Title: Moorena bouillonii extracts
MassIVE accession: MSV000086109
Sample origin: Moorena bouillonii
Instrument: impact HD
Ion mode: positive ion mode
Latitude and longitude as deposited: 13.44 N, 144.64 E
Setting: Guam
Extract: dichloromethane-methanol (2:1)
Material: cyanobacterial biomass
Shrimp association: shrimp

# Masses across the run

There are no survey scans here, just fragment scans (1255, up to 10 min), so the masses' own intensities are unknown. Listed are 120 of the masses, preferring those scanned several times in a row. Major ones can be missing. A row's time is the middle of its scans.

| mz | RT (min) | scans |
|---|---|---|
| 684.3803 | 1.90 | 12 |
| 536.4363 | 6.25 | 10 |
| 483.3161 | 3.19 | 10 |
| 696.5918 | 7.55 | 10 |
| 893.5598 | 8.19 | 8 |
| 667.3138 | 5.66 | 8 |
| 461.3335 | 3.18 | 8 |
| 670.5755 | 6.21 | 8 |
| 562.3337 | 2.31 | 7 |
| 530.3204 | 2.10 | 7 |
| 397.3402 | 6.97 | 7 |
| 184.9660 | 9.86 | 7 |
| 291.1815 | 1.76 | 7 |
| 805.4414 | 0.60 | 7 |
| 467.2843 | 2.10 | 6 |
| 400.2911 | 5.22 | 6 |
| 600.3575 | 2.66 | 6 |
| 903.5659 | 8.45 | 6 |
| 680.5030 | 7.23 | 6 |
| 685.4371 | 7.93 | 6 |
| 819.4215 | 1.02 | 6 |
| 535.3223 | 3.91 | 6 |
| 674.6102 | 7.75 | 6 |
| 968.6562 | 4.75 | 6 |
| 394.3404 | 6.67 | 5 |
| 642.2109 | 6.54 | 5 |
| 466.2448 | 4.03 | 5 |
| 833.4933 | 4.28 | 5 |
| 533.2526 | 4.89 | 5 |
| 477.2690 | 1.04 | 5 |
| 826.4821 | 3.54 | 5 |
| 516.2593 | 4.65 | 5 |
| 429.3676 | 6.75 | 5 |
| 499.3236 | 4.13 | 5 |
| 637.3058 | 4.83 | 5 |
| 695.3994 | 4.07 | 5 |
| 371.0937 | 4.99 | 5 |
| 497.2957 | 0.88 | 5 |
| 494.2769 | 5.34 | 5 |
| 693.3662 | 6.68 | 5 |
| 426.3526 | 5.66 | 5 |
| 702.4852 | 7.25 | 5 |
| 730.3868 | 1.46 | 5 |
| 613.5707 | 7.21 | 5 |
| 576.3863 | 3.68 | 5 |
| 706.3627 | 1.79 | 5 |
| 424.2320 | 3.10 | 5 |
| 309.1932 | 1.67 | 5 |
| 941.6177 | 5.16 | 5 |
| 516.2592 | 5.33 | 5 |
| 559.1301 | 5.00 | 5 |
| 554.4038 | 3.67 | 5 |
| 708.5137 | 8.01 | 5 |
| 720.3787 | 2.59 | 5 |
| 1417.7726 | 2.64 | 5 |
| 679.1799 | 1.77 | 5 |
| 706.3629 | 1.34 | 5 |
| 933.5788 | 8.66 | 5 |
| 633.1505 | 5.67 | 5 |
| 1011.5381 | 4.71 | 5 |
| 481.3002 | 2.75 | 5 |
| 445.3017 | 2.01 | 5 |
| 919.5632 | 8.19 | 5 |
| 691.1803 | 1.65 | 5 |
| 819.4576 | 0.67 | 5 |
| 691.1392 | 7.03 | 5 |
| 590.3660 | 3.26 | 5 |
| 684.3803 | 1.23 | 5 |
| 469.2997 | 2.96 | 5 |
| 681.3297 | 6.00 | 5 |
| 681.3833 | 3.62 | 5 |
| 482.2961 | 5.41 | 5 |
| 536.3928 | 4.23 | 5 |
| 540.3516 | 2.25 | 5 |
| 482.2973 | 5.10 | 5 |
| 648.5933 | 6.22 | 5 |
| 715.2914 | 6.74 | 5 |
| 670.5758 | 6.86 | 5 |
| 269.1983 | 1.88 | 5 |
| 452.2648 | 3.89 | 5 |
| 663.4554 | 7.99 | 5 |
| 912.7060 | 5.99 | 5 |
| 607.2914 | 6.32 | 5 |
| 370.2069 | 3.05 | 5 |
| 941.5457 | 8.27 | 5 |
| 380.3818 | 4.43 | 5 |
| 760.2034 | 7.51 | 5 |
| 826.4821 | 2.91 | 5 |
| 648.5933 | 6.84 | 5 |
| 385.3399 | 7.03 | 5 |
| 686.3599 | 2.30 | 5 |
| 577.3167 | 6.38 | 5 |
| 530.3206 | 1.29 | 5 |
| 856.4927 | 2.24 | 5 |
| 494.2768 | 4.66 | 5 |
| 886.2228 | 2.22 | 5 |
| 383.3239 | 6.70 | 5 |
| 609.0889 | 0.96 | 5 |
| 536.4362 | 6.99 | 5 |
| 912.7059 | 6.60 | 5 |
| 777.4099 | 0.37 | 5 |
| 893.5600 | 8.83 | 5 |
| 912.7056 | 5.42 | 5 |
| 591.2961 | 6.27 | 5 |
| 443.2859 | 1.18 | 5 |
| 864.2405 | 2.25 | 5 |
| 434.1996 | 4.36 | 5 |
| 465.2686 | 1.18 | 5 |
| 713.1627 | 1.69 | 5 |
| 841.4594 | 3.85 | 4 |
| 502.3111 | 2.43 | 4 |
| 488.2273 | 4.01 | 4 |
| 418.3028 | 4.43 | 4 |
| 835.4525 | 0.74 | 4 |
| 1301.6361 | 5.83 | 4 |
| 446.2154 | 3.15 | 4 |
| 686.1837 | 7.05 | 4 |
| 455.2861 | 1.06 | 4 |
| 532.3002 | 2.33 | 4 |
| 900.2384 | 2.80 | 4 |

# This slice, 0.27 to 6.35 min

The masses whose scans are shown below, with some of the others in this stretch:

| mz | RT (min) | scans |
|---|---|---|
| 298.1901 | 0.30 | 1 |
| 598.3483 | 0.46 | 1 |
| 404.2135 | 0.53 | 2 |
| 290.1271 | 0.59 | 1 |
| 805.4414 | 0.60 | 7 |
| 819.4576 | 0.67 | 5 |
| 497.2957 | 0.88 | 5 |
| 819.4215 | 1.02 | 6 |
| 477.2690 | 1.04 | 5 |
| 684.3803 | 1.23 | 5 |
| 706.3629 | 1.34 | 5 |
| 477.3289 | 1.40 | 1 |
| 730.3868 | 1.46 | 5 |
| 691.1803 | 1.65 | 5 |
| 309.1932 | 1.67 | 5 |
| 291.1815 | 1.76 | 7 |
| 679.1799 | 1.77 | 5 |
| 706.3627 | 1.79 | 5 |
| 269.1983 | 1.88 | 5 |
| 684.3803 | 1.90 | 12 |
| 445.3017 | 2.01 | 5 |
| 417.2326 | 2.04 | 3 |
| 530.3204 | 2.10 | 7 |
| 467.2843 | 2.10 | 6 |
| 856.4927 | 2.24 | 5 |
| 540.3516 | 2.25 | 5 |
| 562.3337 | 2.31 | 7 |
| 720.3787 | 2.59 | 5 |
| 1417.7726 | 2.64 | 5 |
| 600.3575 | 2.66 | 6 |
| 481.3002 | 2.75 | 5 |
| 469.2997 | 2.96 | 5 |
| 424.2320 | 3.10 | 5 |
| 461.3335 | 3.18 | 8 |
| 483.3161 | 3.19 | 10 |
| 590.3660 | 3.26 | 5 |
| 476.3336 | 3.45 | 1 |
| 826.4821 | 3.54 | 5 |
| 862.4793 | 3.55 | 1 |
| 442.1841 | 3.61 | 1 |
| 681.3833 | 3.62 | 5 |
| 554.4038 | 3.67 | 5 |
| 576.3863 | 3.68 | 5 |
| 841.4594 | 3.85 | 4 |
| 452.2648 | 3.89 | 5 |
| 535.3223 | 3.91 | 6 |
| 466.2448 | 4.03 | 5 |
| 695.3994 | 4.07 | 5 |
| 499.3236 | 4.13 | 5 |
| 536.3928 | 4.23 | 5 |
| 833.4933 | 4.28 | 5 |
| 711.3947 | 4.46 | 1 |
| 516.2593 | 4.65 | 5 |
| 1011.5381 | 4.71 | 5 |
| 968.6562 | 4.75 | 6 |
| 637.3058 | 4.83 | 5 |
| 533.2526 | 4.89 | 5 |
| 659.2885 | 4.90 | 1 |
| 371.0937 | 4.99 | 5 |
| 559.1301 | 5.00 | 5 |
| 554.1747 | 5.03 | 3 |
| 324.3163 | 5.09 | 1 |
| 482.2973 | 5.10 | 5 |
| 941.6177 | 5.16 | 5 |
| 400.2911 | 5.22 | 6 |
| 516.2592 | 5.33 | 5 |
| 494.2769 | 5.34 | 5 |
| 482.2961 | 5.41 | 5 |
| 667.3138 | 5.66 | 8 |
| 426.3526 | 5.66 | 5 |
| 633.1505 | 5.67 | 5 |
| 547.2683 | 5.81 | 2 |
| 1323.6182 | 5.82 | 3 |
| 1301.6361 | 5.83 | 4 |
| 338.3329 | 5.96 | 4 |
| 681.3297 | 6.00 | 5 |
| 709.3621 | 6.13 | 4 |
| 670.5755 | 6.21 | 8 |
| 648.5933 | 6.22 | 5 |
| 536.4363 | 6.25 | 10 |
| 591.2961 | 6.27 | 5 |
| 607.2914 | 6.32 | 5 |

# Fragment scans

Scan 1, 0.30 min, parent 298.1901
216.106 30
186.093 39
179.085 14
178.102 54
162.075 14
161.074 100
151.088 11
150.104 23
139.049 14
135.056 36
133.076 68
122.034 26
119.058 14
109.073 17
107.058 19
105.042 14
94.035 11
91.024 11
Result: Small ions: 133.076 C8H9N2+.

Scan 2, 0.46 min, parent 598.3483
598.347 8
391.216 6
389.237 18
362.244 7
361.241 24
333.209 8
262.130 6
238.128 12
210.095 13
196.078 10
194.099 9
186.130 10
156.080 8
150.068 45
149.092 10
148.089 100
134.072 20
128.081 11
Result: Small ions: 156.080 C11H10N+, 134.072 C7H8N3+, 128.081 C5H10N3O+.

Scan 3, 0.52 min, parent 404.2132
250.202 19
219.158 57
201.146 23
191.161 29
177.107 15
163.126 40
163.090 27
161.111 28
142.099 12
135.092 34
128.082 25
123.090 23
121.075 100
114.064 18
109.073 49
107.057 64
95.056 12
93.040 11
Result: Small ions: 135.092 C8H11N2+, 128.082 C5H10N3O+.

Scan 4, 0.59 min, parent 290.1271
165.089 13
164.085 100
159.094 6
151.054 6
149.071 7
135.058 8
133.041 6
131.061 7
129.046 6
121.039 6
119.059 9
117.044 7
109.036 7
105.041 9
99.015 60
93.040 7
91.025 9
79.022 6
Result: Small ions: 131.061 C8H7N2+, 117.044 C7H5N2+.

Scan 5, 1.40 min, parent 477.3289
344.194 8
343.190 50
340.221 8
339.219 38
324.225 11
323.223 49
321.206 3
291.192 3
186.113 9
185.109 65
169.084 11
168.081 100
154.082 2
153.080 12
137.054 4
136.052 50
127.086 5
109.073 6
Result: Small ions: 168.081 C12H10N+, 127.086 C6H11N2O+.

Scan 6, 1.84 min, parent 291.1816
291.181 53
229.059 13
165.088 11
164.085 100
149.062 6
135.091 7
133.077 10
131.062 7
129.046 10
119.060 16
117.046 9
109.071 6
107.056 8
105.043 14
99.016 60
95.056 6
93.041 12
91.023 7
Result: Small ions: 135.091 C8H11N2+, 119.060 C7H7N2+.

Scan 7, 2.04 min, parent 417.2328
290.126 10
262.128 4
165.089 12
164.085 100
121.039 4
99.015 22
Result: Tentative formulas, best first: C22H33N4O2S+, score 0.11.

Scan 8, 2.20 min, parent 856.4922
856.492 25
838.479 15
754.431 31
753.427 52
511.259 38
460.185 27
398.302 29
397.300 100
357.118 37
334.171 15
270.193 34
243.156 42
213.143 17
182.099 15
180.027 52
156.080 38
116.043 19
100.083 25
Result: Precursor loses H2O to 838.479.

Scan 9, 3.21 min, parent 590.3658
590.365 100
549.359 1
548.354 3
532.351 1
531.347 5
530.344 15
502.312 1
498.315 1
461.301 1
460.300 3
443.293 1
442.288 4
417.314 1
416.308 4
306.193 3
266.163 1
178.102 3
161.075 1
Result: Precursor loses C2H2O to 548.354, C2H4O2 to 530.344.

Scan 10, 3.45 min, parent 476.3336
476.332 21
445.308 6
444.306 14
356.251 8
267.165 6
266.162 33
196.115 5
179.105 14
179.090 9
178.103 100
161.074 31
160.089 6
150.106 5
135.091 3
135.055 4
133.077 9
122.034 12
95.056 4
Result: Precursor loses CH4O to 444.306. Small ions: 133.077 C8H9N2+.

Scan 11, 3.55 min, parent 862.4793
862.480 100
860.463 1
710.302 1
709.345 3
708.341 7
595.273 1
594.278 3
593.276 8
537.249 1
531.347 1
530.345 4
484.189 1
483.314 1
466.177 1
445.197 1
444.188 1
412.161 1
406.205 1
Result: Best ion formula, uncertain: C45H69N5NaO8S+. A better scan would help confirm this. Confidence 0.55.

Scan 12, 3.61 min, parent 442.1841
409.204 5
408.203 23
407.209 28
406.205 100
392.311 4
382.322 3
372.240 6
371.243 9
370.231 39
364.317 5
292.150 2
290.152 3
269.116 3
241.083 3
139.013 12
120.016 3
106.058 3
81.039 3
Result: Precursor loses HCl to 406.205. Small ions: 139.013 C5H3N2O3+.

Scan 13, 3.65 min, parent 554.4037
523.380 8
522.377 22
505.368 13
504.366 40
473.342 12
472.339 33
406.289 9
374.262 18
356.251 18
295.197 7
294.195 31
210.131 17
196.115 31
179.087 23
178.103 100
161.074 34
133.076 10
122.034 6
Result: Precursor loses CH4O to 522.377. Small ions: 133.076 C8H9N2+.

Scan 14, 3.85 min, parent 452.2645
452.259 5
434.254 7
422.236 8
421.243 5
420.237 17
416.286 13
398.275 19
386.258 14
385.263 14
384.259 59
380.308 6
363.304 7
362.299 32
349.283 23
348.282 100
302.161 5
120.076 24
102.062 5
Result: Precursor loses CH4O to 420.237, HCl to 416.286.

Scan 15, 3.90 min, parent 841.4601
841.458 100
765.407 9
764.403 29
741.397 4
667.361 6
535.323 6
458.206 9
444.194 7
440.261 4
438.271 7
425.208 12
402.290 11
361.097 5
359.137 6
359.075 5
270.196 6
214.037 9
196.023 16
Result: Not annotated.

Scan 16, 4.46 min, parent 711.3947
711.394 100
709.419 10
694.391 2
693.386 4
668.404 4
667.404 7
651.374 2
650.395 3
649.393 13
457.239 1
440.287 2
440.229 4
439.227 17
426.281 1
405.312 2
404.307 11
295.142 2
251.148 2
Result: Precursor loses CO2 to 667.404, C2H4O2 to 651.374.

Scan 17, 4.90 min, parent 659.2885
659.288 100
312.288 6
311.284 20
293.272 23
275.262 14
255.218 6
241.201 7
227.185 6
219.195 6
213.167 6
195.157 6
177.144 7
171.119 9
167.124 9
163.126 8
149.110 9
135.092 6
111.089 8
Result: Unassigned.

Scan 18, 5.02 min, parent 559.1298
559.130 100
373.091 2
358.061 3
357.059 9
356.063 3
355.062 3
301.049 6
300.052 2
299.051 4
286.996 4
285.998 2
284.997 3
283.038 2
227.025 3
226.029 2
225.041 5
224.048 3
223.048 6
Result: Best ion formula, uncertain: C26H25ClN6NaO3S+. A better scan would help confirm this. Confidence 0.74.
Possible structures for C26H25ClN6O3S [M+Na]+ (probability): N#CCCN(C1CCCC1)S(=O)(=O)c1ccc(Nc2ncc3c(n2)-c2ccc(Cl)cc2NC(=O)C3)cc1, p=0.08; [C-]#[N+]CCN(C1CCCC1)S(=O)(=O)c1ccc(Nc2ncc3c(n2)-c2ccc(Cl)cc2NC(=O)C3)cc1, p=0.03; none of these, p=0.89

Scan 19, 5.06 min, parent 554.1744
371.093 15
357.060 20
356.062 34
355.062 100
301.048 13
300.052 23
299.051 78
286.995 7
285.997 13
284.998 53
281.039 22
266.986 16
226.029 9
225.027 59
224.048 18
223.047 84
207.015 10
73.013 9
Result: Best ion formula, uncertain: C26H29ClN7O3S+. This ion alone may not settle the call. Confidence 0.58.

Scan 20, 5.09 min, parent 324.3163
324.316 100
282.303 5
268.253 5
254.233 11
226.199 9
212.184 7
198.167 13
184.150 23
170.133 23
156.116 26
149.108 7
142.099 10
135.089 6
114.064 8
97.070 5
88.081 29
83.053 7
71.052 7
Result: Precursor loses C4H8 to 268.253.

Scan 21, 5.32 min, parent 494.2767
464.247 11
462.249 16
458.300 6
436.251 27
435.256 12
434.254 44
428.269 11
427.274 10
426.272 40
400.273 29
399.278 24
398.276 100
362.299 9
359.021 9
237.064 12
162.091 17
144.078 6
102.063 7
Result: Precursor loses CH4O to 462.249, C2H4O2 to 434.254.

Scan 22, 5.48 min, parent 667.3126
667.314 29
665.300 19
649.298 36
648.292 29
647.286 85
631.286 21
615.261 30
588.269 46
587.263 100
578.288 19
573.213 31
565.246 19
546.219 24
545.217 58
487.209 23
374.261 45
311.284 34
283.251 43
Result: Best ion formula, uncertain: C38H43N4O7+. A better scan would help confirm this. Confidence 0.82.

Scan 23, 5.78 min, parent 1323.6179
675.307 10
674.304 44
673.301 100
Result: Best ion formula, uncertain: C76H84N8NaO12+. This ion alone may not settle the call. Some main peaks are unassigned, so the spectrum may be mixed.

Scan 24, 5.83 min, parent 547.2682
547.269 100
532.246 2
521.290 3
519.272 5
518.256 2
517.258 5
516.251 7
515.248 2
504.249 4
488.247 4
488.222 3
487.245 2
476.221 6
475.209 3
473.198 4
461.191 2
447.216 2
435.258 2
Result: Best ion formula, uncertain: C31H40NaO7+. A better scan would help confirm this.

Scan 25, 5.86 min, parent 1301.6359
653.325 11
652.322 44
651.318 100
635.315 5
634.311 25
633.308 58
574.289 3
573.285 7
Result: Best ion formula, uncertain: C76H85N8O12+. This ion alone may not settle the call. Some main peaks are unassigned, so the spectrum may be mixed.

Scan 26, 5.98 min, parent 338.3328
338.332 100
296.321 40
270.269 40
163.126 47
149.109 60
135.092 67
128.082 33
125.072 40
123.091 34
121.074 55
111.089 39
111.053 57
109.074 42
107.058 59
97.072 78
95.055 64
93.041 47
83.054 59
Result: Precursor loses C2H2O to 296.321, C5H8 to 270.269. Small ions: 135.092 C8H11N2+, 128.082 C5H10N3O+.

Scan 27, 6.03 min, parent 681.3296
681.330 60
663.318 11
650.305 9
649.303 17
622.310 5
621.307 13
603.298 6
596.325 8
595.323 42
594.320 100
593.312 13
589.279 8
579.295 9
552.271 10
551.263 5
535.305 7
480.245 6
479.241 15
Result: Precursor loses H2O to 663.318, CH4O to 649.303, C2H4O2 to 621.307.

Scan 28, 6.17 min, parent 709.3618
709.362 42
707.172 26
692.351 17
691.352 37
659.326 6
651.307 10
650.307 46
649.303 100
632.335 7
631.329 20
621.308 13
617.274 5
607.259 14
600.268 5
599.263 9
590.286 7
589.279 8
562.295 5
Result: Best ion formula, uncertain: C41H49N4O7+. Confidence 0.63.

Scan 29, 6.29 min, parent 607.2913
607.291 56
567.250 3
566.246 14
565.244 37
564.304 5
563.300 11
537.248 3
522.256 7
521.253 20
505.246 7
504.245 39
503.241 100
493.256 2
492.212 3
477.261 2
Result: Precursor loses C3H6 to 565.244, CO2 to 563.300.

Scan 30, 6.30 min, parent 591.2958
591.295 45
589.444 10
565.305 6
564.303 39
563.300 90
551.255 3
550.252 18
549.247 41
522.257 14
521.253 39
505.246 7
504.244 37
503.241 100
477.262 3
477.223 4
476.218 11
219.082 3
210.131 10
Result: Precursor loses CO to 563.300, C3H6 to 549.247.

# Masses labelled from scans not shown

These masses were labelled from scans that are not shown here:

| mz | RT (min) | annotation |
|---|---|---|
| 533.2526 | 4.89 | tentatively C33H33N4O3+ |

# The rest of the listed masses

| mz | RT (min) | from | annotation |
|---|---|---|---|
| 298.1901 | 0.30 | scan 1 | not assigned |
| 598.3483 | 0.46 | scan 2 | not assigned |
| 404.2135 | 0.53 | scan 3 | not assigned |
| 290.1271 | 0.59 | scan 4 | not assigned |
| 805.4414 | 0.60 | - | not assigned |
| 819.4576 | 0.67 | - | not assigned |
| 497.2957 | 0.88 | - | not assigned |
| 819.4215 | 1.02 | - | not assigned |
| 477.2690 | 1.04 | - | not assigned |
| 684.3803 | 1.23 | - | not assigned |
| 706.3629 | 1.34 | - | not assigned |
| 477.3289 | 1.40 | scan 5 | not assigned |
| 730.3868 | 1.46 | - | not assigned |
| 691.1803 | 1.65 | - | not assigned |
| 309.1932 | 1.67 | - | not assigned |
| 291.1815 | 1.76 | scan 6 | not assigned |
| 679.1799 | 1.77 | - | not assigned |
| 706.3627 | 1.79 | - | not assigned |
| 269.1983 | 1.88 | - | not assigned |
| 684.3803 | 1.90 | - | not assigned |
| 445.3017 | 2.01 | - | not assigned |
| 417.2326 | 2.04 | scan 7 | not assigned |
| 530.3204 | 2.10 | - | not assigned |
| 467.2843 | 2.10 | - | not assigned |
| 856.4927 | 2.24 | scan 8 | not assigned |
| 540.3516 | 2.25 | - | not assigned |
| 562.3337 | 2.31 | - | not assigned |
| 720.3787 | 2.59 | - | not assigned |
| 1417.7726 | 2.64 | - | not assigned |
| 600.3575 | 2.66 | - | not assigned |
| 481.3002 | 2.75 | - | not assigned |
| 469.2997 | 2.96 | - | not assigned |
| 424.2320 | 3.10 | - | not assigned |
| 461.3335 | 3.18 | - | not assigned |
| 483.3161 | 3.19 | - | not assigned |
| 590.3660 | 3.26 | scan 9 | not assigned |
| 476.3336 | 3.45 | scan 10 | not assigned |
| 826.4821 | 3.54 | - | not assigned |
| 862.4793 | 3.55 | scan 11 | tentatively C45H69N5NaO8S+ |
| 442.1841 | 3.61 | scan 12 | not assigned |
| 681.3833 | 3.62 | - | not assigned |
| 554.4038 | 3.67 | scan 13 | not assigned |
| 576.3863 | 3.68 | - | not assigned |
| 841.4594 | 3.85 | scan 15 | not assigned |
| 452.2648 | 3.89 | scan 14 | not assigned |
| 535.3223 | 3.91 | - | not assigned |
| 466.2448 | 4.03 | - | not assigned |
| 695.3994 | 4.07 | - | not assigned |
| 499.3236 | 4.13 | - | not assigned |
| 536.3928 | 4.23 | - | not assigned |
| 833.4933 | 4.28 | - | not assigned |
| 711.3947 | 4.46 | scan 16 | not assigned |
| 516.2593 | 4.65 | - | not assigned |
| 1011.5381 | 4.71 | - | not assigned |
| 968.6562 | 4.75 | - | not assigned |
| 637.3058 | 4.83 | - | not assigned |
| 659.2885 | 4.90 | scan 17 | not assigned |
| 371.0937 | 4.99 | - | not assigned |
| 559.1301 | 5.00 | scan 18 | tentatively C26H25ClN6NaO3S+ |
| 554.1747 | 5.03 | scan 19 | tentatively C26H29ClN7O3S+ |
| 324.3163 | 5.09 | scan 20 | not assigned |
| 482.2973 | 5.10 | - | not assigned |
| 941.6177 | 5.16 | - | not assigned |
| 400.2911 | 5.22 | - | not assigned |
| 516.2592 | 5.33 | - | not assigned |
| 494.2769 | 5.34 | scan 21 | not assigned |
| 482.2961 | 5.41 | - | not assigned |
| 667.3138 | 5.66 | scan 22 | tentatively C38H43N4O7+ |
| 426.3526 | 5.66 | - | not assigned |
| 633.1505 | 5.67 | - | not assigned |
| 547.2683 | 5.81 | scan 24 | tentatively C31H40NaO7+ |
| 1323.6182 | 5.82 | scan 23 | tentatively C76H84N8NaO12+ (the spectrum may be mixed) |
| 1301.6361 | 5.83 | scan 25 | tentatively C76H85N8O12+ (the spectrum may be mixed) |
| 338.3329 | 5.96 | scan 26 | not assigned |
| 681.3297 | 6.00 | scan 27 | not assigned |
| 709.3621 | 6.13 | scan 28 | tentatively C41H49N4O7+ |
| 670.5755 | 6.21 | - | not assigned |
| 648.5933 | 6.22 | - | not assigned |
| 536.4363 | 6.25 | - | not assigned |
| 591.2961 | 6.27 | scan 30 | not assigned |
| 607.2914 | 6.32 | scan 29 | not assigned |